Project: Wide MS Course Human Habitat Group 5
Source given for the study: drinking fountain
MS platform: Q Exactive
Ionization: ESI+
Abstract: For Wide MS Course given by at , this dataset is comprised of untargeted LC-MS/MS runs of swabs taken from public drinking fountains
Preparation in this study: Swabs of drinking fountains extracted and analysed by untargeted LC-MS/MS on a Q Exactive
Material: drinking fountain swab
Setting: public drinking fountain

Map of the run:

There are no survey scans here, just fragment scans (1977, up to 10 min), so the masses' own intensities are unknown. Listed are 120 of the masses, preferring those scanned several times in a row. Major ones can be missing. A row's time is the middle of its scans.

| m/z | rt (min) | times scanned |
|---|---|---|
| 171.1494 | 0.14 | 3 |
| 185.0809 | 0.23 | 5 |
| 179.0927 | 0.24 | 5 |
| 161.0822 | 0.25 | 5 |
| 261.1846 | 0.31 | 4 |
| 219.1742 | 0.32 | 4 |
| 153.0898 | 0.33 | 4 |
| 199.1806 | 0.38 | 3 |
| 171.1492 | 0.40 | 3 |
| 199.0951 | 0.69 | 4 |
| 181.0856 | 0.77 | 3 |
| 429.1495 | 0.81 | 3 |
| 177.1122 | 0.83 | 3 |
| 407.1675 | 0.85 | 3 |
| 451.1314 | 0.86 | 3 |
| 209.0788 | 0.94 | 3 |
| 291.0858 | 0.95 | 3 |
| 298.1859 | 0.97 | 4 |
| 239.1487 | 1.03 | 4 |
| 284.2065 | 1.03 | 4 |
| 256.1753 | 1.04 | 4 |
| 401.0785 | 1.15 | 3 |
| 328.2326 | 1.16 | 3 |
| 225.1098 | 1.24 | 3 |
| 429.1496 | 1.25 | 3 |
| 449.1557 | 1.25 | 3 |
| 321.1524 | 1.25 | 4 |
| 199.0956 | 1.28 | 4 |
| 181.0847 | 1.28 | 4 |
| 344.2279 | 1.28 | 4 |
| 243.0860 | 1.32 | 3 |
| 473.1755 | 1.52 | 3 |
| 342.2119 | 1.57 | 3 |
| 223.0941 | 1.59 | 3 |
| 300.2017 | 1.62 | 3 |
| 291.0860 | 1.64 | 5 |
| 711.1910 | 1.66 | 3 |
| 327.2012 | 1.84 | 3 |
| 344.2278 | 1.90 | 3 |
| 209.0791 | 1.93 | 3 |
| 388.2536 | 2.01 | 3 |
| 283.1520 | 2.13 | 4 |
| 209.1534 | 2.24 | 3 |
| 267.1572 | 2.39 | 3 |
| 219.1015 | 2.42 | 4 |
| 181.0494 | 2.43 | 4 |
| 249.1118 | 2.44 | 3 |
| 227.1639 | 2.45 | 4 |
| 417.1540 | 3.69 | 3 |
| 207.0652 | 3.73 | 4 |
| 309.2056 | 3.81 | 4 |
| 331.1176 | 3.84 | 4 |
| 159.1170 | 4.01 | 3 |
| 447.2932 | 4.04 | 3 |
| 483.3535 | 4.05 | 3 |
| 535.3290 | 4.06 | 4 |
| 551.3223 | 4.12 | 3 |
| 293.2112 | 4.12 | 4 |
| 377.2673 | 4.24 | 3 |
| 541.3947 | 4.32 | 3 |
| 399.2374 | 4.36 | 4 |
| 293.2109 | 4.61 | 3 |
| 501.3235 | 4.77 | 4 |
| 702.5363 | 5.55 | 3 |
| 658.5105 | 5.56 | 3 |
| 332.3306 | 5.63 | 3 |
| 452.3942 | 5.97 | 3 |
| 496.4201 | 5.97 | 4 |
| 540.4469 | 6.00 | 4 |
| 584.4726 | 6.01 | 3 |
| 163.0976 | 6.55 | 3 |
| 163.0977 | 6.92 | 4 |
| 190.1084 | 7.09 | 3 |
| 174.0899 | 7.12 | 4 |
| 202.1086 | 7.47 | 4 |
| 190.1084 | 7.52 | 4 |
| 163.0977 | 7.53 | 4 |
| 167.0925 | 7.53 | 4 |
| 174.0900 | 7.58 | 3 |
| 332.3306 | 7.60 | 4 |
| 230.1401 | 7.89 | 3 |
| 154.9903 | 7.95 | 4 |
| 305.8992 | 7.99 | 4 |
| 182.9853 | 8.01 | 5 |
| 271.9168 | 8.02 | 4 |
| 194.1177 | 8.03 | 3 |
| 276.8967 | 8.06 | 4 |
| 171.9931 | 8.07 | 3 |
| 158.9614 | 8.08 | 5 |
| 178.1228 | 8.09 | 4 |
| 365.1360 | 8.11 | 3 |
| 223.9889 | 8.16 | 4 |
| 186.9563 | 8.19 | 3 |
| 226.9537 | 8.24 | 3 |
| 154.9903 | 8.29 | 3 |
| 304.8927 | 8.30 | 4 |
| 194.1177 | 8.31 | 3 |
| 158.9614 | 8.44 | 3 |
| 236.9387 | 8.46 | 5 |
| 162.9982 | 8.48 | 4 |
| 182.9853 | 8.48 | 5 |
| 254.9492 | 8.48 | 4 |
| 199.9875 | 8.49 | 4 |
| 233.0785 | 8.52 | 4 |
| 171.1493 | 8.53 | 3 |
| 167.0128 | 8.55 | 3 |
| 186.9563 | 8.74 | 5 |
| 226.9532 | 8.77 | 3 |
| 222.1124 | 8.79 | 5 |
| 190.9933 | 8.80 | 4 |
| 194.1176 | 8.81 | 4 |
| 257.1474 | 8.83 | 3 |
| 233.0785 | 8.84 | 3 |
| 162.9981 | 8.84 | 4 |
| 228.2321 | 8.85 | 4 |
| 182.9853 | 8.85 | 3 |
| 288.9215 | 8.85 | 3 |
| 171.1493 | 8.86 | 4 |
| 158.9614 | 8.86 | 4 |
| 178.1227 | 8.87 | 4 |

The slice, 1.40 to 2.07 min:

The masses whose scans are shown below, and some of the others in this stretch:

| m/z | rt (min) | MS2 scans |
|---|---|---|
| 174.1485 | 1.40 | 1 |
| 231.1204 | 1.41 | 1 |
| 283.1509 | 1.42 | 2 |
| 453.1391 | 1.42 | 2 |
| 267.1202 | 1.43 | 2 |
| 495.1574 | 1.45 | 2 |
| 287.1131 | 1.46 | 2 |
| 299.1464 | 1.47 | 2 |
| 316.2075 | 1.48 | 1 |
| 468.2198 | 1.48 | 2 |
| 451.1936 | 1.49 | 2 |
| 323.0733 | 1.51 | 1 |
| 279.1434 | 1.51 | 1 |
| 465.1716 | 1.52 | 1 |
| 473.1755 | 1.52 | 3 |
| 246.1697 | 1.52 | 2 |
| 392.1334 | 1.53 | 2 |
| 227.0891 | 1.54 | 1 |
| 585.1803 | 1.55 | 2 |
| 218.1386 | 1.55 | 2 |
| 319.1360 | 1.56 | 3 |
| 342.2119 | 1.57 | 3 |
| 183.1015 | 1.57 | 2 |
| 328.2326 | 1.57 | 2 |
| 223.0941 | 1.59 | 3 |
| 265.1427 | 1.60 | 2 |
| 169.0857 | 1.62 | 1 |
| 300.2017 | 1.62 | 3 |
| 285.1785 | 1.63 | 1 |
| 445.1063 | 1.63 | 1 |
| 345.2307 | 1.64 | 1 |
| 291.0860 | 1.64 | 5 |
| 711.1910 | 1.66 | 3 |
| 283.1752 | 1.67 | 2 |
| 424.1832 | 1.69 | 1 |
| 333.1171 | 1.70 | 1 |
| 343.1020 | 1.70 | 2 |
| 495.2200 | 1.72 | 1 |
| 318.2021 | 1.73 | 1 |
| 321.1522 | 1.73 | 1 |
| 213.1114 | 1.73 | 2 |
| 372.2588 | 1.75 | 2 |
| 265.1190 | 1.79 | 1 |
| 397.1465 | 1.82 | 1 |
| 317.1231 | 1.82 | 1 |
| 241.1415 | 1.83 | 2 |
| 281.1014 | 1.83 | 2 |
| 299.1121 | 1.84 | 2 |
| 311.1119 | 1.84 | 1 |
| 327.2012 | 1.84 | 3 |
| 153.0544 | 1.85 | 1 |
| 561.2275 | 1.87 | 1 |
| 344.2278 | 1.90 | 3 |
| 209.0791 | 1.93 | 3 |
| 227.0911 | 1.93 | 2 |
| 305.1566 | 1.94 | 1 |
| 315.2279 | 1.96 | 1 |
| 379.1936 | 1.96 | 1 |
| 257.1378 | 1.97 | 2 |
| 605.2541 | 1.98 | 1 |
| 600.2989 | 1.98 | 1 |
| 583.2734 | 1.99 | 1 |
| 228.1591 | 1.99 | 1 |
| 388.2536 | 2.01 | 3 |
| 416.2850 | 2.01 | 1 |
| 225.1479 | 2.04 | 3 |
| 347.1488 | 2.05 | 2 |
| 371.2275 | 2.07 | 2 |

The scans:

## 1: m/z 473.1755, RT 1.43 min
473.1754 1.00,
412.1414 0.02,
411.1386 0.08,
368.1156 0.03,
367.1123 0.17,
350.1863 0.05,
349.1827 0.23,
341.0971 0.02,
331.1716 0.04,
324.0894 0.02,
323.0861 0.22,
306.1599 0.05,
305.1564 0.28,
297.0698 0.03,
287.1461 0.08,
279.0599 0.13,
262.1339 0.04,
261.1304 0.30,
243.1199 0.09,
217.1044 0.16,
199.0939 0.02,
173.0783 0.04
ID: Likely formula C16H35O12P ([M+Na]+, ion C16H35NaO12P+).
Structure candidates for C16H35O12P [M+Na]+, most likely first:
  O=P(O)(O)OCCOCCOCCOCCOCCOCCOCCOCCO (in silico), p=14%
  other, p=86%
Peak formulas, by exact mass:
  173.0783 C6H14NaO4+
  199.0939 C8H16NaO4+
  217.1044 C8H18NaO5+
  243.1199 C10H20NaO5+
  261.1304 C10H22NaO6+
  279.0599 C8H17NaO7P+
  287.1461 C12H24NaO6+
  297.0698 C8H19NaO8P+
  305.1564 C12H26NaO7+
  323.0861 C10H21NaO8P+
  331.1716 C14H28NaO7+
  341.0971 C10H23NaO9P+
  349.1827 C14H30NaO8+
  367.1123 C12H25NaO9P+
  411.1386 C14H29NaO10P+
  473.1754 C16H35NaO12P+ (precursor)

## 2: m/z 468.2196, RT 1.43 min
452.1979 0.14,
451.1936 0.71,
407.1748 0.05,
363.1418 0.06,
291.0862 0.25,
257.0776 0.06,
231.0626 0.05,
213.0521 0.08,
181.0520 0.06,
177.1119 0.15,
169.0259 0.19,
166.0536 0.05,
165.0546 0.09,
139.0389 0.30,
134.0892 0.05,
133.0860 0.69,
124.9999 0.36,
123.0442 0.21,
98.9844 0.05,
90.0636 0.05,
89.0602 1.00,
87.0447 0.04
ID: Appears at about the same time as scan 1, and the two masses fit one molecule, C16H35O12P, as [M+Na]+ there and [M+NH4]+ here. The ion is then C16H39NO12P+.
Peak formulas, by exact mass:
  87.0447 C4H7O2+
  89.0602 C4H9O2+
  98.9844 H4O4P+
  123.0442 C7H7O2+
  124.9999 C2H6O4P+
  139.0389 C7H7O3+
  165.0546 C9H9O3+
  169.0259 C4H10O5P+
  213.0521 C6H14O6P+
  231.0626 C6H16O7P+
  257.0776 C8H18O7P+
  363.1418 C12H28O10P+
  451.1936 C16H36O12P+

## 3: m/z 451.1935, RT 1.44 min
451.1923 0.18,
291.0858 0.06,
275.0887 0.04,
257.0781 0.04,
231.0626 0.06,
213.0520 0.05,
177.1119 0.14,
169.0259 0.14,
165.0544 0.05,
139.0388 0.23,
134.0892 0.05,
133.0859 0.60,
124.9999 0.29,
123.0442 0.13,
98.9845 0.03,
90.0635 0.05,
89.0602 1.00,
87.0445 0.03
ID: Appears at about the same time as scan 1, and together they fit one molecule, C16H35O12P, as [M+Na]+ there and [M+H]+ here. So this ion is probably C16H36O12P+.
Structure candidates for C16H35O12P [M+H]+, most likely first:
  O=P(O)(O)OCCOCCOCCOCCOCCOCCOCCOCCO (in silico), p=17%
  other, p=83%
Peak formulas, by exact mass:
  89.0602 C4H9O2+
  123.0442 C7H7O2+
  124.9999 C2H6O4P+
  139.0388 C7H7O3+
  165.0544 C9H9O3+
  169.0259 C4H10O5P+
  213.0520 C6H14O6P+
  231.0626 C6H16O7P+
  275.0887 C8H20O8P+
  451.1923 C16H36O12P+ (precursor)

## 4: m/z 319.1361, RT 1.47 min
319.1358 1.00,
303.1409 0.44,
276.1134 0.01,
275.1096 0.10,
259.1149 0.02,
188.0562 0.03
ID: Likely formula C12H24O8 ([M+Na]+, ion C12H24NaO8+).

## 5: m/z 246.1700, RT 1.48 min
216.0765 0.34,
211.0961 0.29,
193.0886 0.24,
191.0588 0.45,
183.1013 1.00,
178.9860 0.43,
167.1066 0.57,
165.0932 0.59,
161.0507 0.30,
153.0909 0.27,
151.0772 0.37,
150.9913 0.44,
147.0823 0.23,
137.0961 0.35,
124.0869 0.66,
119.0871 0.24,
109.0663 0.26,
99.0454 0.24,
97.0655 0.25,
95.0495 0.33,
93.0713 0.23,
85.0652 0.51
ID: Best ion formula, uncertain: C12H24NO4+.

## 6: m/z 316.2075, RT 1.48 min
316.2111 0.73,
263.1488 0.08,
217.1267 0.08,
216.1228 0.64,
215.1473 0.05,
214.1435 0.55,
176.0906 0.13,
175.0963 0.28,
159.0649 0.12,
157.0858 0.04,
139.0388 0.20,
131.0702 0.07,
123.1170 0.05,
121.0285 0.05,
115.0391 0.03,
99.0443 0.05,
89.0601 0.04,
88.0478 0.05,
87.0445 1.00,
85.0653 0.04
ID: Small ions: 99.0443 C5H7O2+, 87.0445 C4H7O2+.

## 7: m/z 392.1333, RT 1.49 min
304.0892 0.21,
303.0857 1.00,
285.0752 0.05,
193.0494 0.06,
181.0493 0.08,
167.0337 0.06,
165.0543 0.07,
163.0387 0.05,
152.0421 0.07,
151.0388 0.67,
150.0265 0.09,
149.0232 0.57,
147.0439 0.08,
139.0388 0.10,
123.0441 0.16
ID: Likely formula C19H18O8 ([M+NH4]+, ion C19H22NO8+).
Peak formulas, by exact mass:
  123.0441 C7H7O2+
  139.0388 C7H7O3+
  147.0439 C9H7O2+
  149.0232 C8H5O3+
  151.0388 C8H7O3+
  163.0387 C9H7O3+
  165.0543 C9H9O3+
  167.0337 C8H7O4+
  181.0493 C9H9O4+
  193.0494 C10H9O4+
  285.0752 C16H13O5+
  303.0857 C16H15O6+

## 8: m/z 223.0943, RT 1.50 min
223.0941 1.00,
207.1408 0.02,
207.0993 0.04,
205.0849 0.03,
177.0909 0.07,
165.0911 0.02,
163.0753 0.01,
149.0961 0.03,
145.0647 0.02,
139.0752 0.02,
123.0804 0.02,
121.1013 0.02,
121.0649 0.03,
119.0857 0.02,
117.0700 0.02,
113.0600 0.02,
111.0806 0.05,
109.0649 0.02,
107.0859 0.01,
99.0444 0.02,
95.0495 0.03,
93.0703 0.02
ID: Best ion formula, uncertain: C10H16NaO4+.
Peak formulas, by exact mass:
  93.0703 C7H9+
  95.0495 C6H7O+
  99.0444 C5H7O2+
  107.0859 C8H11+
  109.0649 C7H9O+
  111.0806 C7H11O+
  113.0600 C6H9O2+
  117.0700 C9H9+
  119.0857 C9H11+
  121.0649 C8H9O+
  121.1013 C9H13+
  123.0804 C8H11O+
  139.0752 C8H11O2+
  145.0647 C10H9O+
  149.0961 C10H13O+
  163.0753 C10H11O2+
  165.0911 C10H13O2+
  223.0941 C10H16NaO4+ (precursor)

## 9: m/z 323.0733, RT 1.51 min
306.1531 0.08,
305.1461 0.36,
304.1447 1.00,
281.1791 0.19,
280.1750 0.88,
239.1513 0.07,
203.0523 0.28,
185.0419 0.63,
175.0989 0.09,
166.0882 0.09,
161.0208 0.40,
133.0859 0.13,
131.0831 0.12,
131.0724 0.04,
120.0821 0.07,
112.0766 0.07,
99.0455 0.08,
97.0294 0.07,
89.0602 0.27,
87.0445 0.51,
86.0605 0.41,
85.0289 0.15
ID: Precursor loses C6H10O5 to 161.0208. Small ions: 89.0602 C4H9O2+, 87.0445 C4H7O2+, 86.0605 C4H8NO+, 85.0289 C4H5O2+.

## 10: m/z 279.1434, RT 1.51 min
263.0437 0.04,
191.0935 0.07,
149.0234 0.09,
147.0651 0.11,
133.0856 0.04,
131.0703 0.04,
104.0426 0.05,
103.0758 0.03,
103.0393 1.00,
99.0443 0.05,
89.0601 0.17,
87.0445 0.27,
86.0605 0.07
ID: Best ion formula, uncertain: C12H23O7+.
Structure candidates for C12H22O7 [M+H]+, most likely first:
  1,4,7,10,13,16-hexaoxacyclooctadecan-2-one, O=C1COCCOCCOCCOCCOCCO1, p=43%
  other, p=57%
Peak formulas, by exact mass:
  87.0445 C4H7O2+
  89.0601 C4H9O2+
  99.0443 C5H7O2+
  103.0393 C4H7O3+
  131.0703 C6H11O3+
  147.0651 C6H11O4+
  149.0234 C8H5O3+

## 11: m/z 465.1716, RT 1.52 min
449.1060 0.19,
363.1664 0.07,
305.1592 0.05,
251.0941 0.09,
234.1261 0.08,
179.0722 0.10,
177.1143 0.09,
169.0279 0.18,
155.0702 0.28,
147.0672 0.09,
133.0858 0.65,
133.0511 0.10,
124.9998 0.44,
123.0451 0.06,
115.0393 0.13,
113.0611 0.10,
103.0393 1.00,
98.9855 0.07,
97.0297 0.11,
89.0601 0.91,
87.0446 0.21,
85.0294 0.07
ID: Small ions: 155.0702 C8H11O3+, 133.0511 C6H5N4+, 115.0393 C5H7O3+, 103.0393 C4H7O3+, 89.0601 C4H9O2+, 87.0446 C4H7O2+.

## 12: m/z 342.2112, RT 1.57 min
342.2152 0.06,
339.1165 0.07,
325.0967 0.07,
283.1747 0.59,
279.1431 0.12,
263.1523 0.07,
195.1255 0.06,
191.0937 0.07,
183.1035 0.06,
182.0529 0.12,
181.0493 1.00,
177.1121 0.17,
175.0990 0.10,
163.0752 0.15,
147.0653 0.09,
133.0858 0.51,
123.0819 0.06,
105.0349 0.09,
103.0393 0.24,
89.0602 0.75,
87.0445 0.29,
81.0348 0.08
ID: Likely formula C14H28O8 ([M+NH4]+, ion C14H32NO8+).
Peak formulas, by exact mass:
  87.0445 C4H7O2+
  89.0602 C4H9O2+
  103.0393 C4H7O3+
  147.0653 C6H11O4+
  163.0752 C10H11O2+
  181.0493 C9H9O4+
  279.1431 C12H23O7+
  283.1747 C12H27O7+
  342.2152 C14H32NO8+ (precursor)

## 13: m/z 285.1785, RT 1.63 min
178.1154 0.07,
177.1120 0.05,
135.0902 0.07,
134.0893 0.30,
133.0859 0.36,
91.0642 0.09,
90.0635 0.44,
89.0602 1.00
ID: Small ions: 89.0602 C4H9O2+.

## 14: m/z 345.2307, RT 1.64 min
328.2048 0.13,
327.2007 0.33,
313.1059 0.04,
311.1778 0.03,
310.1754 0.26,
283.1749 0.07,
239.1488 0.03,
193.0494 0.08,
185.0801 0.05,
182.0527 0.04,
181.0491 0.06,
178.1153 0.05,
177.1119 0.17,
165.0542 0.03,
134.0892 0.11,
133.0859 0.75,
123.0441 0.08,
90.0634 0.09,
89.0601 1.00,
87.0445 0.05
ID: [M+NH4]+ of C14H30O8, probably heptaethylene glycol, OCCOCCOCCOCCOCCOCCOCCO. The selected precursor is its M+1 isotope peak.

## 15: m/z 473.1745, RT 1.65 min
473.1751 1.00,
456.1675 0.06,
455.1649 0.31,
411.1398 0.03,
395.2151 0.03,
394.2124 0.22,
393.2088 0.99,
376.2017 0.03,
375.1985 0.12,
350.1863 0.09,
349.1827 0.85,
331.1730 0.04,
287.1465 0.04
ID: Likely formula C16H35O12P ([M+Na]+, ion C16H35NaO12P+).
Structure candidates for C16H35O12P [M+Na]+, most likely first:
  O=P(O)(O)OCCOCCOCCOCCOCCOCCOCCOCCO (in silico), p=19%
  other, p=81%
Peak formulas, by exact mass:
  349.1827 C14H30NaO8+
  375.1985 C16H32NaO8+
  393.2088 C16H34NaO9+
  455.1649 C16H33NaO11P+
  473.1751 C16H35NaO12P+ (precursor)

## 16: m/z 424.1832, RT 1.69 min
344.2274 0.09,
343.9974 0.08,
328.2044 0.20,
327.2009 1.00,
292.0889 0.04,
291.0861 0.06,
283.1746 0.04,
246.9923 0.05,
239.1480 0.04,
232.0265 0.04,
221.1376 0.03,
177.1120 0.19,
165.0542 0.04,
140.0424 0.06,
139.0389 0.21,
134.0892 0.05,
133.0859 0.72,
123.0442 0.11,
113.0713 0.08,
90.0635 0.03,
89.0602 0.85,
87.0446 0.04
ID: Tentatively O=S(=O)(O)OCCOCCOCCOCCOCCOCCOCCO (C14H30O11S, [M+NH4]+). Likely class: Organic sulfuric acids and derivatives.
Structure candidates for C14H30O11S [M+NH4]+, most likely first:
  O=S(=O)(O)OCCOCCOCCOCCOCCOCCOCCO, p=66%
  other, p=34%
Peak formulas, by exact mass:
  89.0602 C4H9O2+
  123.0442 C7H7O2+
  139.0389 C7H7O3+
  165.0542 C9H9O3+
  232.0265 C8H10NO5S+
  283.1746 C12H27O7+
  327.2009 C14H31O8+

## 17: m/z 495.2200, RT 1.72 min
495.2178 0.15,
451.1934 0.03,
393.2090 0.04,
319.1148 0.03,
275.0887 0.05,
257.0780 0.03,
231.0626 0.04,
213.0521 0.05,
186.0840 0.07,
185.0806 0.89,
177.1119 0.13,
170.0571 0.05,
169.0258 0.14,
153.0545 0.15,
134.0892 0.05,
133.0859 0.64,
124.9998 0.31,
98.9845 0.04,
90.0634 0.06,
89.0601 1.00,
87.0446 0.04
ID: Likely formula C18H39O13P ([M+H]+, ion C18H40O13P+). Likely class: Organic phosphoric acids and derivatives.
Structure candidates for C18H39O13P [M+H]+, most likely first:
  tris[2-[2-(2-hydroxyethoxy)ethoxy]ethyl] phosphate, O=P(OCCOCCOCCO)(OCCOCCOCCO)OCCOCCOCCO, p=8%
  O=P(O)(O)OCCOCCOCCOCCOCCOCCOCCOCCOCCO (in silico), p=4%
  other, p=88%
Peak formulas, by exact mass:
  89.0601 C4H9O2+
  124.9998 C2H6O4P+
  153.0545 C8H9O3+
  169.0258 C4H10O5P+
  185.0806 C9H13O4+
  213.0521 C6H14O6P+
  275.0887 C8H20O8P+
  495.2178 C18H40O13P+ (precursor)

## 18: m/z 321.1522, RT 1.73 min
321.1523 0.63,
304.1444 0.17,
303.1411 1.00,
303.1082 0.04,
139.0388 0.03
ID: Precursor loses H2O to 303.1411.

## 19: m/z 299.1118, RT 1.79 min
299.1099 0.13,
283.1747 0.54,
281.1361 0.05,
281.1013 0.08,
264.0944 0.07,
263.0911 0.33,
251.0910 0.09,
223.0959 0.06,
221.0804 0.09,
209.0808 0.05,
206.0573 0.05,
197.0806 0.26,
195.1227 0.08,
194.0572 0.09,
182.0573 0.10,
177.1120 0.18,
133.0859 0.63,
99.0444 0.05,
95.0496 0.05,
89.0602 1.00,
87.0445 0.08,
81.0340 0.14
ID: The ion is C14H19O7+. A better scan would help confirm this.
Peak formulas, by exact mass:
  81.0340 C5H5O+
  87.0445 C4H7O2+
  89.0602 C4H9O2+
  95.0496 C6H7O+
  99.0444 C5H7O2+
  197.0806 C10H13O4+
  209.0808 C11H13O4+
  221.0804 C12H13O4+
  223.0959 C12H15O4+
  251.0910 C13H15O5+
  263.0911 C14H15O5+
  281.1013 C14H17O6+
  299.1099 C14H19O7+ (precursor)

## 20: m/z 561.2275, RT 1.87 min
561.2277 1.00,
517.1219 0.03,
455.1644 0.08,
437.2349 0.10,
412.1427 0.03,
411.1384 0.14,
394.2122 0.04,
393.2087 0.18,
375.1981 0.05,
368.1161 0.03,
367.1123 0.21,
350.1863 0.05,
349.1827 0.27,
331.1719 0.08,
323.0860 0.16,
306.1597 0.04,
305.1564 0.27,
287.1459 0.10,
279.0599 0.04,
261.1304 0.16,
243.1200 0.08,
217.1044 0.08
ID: Best ion formula, uncertain: C20H43NaO14P+.
Peak formulas, by exact mass:
  217.1044 C8H18NaO5+
  243.1200 C10H20NaO5+
  261.1304 C10H22NaO6+
  279.0599 C8H17NaO7P+
  287.1459 C12H24NaO6+
  305.1564 C12H26NaO7+
  323.0860 C10H21NaO8P+
  331.1719 C14H28NaO7+
  349.1827 C14H30NaO8+
  367.1123 C12H25NaO9P+
  375.1981 C16H32NaO8+
  393.2087 C16H34NaO9+
  411.1384 C14H29NaO10P+
  437.2349 C18H38NaO10+
  455.1644 C16H33NaO11P+
  561.2277 C20H43NaO14P+ (precursor)

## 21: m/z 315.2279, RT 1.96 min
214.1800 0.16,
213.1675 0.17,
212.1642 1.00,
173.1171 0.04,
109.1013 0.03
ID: Ranked ion formulas (unconfirmed): C16H31N2O4+ 0.82. If right, neutral C16H30N2O4, [M+H]+. Assuming C16H31N2O4+: peaks explained: 214.1800 C12H24NO2+, 212.1642 C12H22NO2+, 173.1171 C9H17O3+.

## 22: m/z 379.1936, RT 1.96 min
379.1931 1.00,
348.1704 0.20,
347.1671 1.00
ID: Best ion formula, uncertain: C22H24FN4O+.
Peak formulas, by exact mass:
  347.1671 C21H20FN4+
  379.1931 C22H24FN4O+ (precursor)

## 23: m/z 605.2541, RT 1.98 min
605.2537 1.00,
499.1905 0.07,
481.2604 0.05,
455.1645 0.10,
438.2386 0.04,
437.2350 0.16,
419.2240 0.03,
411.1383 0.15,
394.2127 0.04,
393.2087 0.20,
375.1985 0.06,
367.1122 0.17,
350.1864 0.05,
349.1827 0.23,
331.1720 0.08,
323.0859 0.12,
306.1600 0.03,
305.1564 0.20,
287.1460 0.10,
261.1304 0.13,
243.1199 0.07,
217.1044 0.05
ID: Likely formula C22H47O15P ([M+Na]+, ion C22H47NaO15P+). This ion alone may not settle the call.
Peak formulas, by exact mass:
  217.1044 C8H18NaO5+
  243.1199 C10H20NaO5+
  261.1304 C10H22NaO6+
  287.1460 C12H24NaO6+
  305.1564 C12H26NaO7+
  323.0859 C10H21NaO8P+
  331.1720 C14H28NaO7+
  349.1827 C14H30NaO8+
  367.1122 C12H25NaO9P+
  375.1985 C16H32NaO8+
  393.2087 C16H34NaO9+
  411.1383 C14H29NaO10P+
  419.2240 C18H36NaO9+
  437.2350 C18H38NaO10+
  455.1645 C16H33NaO11P+
  481.2604 C20H42NaO11+
  499.1905 C18H37NaO12P+
  605.2537 C22H47NaO15P+ (precursor)

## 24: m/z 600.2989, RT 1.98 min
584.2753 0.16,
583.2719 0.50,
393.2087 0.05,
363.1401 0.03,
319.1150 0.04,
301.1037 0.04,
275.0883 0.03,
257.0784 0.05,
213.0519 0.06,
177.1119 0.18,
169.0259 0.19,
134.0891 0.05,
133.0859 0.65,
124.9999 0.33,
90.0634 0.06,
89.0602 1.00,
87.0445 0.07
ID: Appears at about the same time as scan 23, and together they fit one molecule, C22H47O15P, as [M+Na]+ there and [M+NH4]+ here. So this ion is probably C22H51NO15P+.
Structure candidates for C22H47O15P [M+NH4]+, most likely first:
  O=P(O)(O)OCCOCCOCCOCCOCCOCCOCCOCCOCCOCCOCCO (in silico), p=20%
  other, p=80%
Peak formulas, by exact mass:
  87.0445 C4H7O2+
  89.0602 C4H9O2+
  124.9999 C2H6O4P+
  169.0259 C4H10O5P+
  213.0519 C6H14O6P+
  257.0784 C8H18O7P+
  583.2719 C22H48O15P+

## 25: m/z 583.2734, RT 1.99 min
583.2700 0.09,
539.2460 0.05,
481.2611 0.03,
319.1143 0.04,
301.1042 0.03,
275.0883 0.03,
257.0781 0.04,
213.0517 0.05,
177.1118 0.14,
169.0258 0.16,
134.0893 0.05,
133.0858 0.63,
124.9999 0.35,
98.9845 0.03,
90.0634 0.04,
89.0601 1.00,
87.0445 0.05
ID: Comes out with scan 23, and together they fit one molecule, C22H47O15P, as [M+Na]+ there and [M+H]+ here. That would make the ion C22H48O15P+.
Structure candidates for C22H47O15P [M+H]+, most likely first:
  O=P(O)(O)OCCOCCOCCOCCOCCOCCOCCOCCOCCOCCOCCO (in silico), p=20%
  other, p=80%
Peak formulas, by exact mass:
  87.0445 C4H7O2+
  89.0601 C4H9O2+
  124.9999 C2H6O4P+
  169.0258 C4H10O5P+
  213.0517 C6H14O6P+
  257.0781 C8H18O7P+
  539.2460 C20H44O14P+
  583.2700 C22H48O15P+ (precursor)

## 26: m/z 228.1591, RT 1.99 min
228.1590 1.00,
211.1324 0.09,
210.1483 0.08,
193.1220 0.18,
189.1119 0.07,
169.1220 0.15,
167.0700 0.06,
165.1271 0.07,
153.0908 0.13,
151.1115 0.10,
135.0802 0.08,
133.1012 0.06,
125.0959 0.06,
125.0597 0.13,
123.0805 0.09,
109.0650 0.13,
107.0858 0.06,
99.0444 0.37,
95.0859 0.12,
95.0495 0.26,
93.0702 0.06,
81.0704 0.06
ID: The ion is C12H22NO3+.
Peak formulas, by exact mass:
  81.0704 C6H9+
  93.0702 C7H9+
  95.0495 C6H7O+
  95.0859 C7H11+
  99.0444 C5H7O2+
  107.0858 C8H11+
  109.0650 C7H9O+
  123.0805 C8H11O+
  125.0597 C7H9O2+
  125.0959 C8H13O+
  135.0802 C9H11O+
  151.1115 C10H15O+
  153.0908 C9H13O2+
  165.1271 C11H17O+
  169.1220 C10H17O2+
  193.1220 C12H17O2+
  210.1483 C12H20NO2+
  211.1324 C12H19O3+
  228.1590 C12H22NO3+ (precursor)

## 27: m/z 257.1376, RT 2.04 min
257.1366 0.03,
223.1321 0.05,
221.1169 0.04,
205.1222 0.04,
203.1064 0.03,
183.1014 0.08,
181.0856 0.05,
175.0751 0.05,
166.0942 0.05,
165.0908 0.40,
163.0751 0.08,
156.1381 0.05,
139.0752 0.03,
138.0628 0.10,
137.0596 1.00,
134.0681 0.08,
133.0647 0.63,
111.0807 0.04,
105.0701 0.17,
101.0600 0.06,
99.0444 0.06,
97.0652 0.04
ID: Likely formula C13H20O5 ([M+H]+, ion C13H21O5+).
Structure candidates for C13H20O5 [M+H]+, most likely first:
  2-[4-(3-Hydroxypropyl)-2-methoxyphenoxy]-1,3-propanediol, COc1cc(CCCO)ccc1OC(CO)CO, p=18%
  other, p=82%
Peak formulas, by exact mass:
  97.0652 C6H9O+
  99.0444 C5H7O2+
  101.0600 C5H9O2+
  105.0701 C8H9+
  111.0807 C7H11O+
  133.0647 C9H9O+
  137.0596 C8H9O2+
  163.0751 C10H11O2+
  165.0908 C10H13O2+
  175.0751 C11H11O2+
  181.0856 C10H13O3+
  183.1014 C10H15O3+
  221.1169 C13H17O3+
  257.1366 C13H21O5+ (precursor)

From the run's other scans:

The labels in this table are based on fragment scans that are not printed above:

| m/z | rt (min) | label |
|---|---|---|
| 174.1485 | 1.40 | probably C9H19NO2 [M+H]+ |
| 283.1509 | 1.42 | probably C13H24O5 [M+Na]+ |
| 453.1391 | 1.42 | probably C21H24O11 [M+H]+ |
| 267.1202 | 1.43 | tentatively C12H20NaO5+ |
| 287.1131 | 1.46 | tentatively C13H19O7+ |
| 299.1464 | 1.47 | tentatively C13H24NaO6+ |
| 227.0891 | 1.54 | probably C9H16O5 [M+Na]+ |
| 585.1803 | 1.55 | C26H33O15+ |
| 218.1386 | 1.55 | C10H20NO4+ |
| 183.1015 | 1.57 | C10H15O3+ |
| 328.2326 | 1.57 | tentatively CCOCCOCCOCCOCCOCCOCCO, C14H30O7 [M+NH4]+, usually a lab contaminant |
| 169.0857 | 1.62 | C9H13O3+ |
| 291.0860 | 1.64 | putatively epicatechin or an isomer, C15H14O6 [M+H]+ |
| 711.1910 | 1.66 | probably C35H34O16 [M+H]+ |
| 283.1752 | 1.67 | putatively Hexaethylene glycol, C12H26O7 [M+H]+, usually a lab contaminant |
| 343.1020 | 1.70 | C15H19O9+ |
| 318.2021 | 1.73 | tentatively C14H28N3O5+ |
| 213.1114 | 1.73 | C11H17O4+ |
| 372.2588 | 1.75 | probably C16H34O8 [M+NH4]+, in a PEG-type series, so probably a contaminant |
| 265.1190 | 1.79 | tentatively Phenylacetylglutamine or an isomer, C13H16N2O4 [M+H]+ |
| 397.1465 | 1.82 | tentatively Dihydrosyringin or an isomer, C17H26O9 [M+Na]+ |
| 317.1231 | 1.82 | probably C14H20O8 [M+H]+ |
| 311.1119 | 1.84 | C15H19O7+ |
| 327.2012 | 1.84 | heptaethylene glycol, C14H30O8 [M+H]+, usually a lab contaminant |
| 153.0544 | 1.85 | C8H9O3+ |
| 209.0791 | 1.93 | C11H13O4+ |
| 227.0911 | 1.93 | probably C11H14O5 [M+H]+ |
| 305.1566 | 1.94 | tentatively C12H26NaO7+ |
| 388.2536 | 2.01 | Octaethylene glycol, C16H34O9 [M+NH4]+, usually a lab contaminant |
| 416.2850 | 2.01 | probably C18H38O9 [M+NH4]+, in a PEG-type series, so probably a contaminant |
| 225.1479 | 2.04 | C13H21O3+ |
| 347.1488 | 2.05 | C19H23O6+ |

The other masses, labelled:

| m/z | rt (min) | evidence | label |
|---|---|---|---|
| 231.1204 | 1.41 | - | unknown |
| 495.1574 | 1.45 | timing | probably [M+2Na-H]+ of the molecule that gives 451.1936 (C16H35O12P), in a PEG-type series, so probably a contaminant |
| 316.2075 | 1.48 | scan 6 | unknown |
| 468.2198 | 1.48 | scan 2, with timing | probably [M+NH4]+ of the molecule that gives 451.1936 (C16H35O12P), in a PEG-type series, so probably a contaminant |
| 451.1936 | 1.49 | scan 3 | probably C16H35O12P [M+H]+, in a PEG-type series, so probably a contaminant |
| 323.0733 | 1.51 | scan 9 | unknown |
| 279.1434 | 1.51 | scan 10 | tentatively C12H23O7+ |
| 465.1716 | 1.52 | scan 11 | unknown |
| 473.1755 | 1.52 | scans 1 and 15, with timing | probably [M+Na]+ of the molecule that gives 451.1936 (C16H35O12P), in a PEG-type series, so probably a contaminant |
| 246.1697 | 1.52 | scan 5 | tentatively C12H24NO4+ |
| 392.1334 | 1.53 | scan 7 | probably C19H18O8 [M+NH4]+ |
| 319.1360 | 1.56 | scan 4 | probably C12H24O8 [M+Na]+ |
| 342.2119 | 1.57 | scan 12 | probably C14H28O8 [M+NH4]+ |
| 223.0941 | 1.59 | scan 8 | tentatively C10H16NaO4+ |
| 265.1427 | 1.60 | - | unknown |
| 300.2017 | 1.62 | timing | probably [M+NH4]+ of the molecule that gives 283.1752 (putatively Hexaethylene glycol), usually a lab contaminant |
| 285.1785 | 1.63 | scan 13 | unknown |
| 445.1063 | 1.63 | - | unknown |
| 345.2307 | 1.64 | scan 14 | perhaps an isotope peak of C14H34NO8+ |
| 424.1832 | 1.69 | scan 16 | tentatively O=S(=O)(O)OCCOCCOCCOCCOCCOCCOCCO, C14H30O11S [M+NH4]+, usually a lab contaminant |
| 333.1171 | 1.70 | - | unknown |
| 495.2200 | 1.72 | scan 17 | probably C18H39O13P [M+H]+, in a PEG-type series, so probably a contaminant |
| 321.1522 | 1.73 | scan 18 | unknown |
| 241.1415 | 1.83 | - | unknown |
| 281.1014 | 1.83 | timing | probably [M+H-2H2O]+ of the molecule that gives 317.1231 (C14H20O8) |
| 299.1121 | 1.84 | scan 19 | probably C14H19O7+ |
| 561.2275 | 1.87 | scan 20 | tentatively C20H43NaO14P+, in a PEG-type series, so probably a contaminant |
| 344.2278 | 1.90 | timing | probably [M+NH4]+ of the molecule that gives 327.2012 (heptaethylene glycol), usually a lab contaminant |
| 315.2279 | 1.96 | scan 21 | unknown |
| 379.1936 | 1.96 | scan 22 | tentatively C22H24FN4O+ |
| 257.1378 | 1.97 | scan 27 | probably C13H20O5 [M+H]+ |
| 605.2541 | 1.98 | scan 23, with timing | probably [M+Na]+ of the molecule that gives 583.2734 (C22H47O15P), in a PEG-type series, so probably a contaminant |
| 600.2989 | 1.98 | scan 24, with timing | probably [M+NH4]+ of the molecule that gives 583.2734 (C22H47O15P), in a PEG-type series, so probably a contaminant |
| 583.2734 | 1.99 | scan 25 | probably C22H47O15P [M+H]+, in a PEG-type series, so probably a contaminant |
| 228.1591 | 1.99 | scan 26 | C12H22NO3+ |
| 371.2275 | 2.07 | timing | probably [M+H]+ of the molecule that gives 388.2536 (Octaethylene glycol), usually a lab contaminant |

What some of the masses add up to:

- At 1.49 min, 4 masses probably come from one molecule, C16H35O12P, in a PEG-type series, so probably a contaminant: 451.1936 [M+H]+, 473.1755 [M+Na]+, 468.2198 [M+NH4]+ and 495.1574 [M+2Na-H]+.
- At 1.67 min, 2 masses probably come from one molecule, putatively Hexaethylene glycol (C12H26O7), usually a lab contaminant: 283.1752 [M+H]+ and 300.2017 [M+NH4]+.
- At 1.82 min, 2 masses probably come from one molecule, C14H20O8: 317.1231 [M+H]+ and 281.1014 [M+H-2H2O]+.
- At 1.84 min, 2 masses probably come from one molecule, heptaethylene glycol (C14H30O8), usually a lab contaminant: 327.2012 [M+H]+ and 344.2278 [M+NH4]+.
- At 1.99 min, 3 masses probably come from one molecule, C22H47O15P, in a PEG-type series, so probably a contaminant: 583.2734 [M+H]+, 605.2541 [M+Na]+ and 600.2989 [M+NH4]+.
- At 2.01 min, 2 masses probably come from one molecule, Octaethylene glycol (C16H34O9), usually a lab contaminant: 388.2536 [M+NH4]+ and 371.2275 [M+H]+.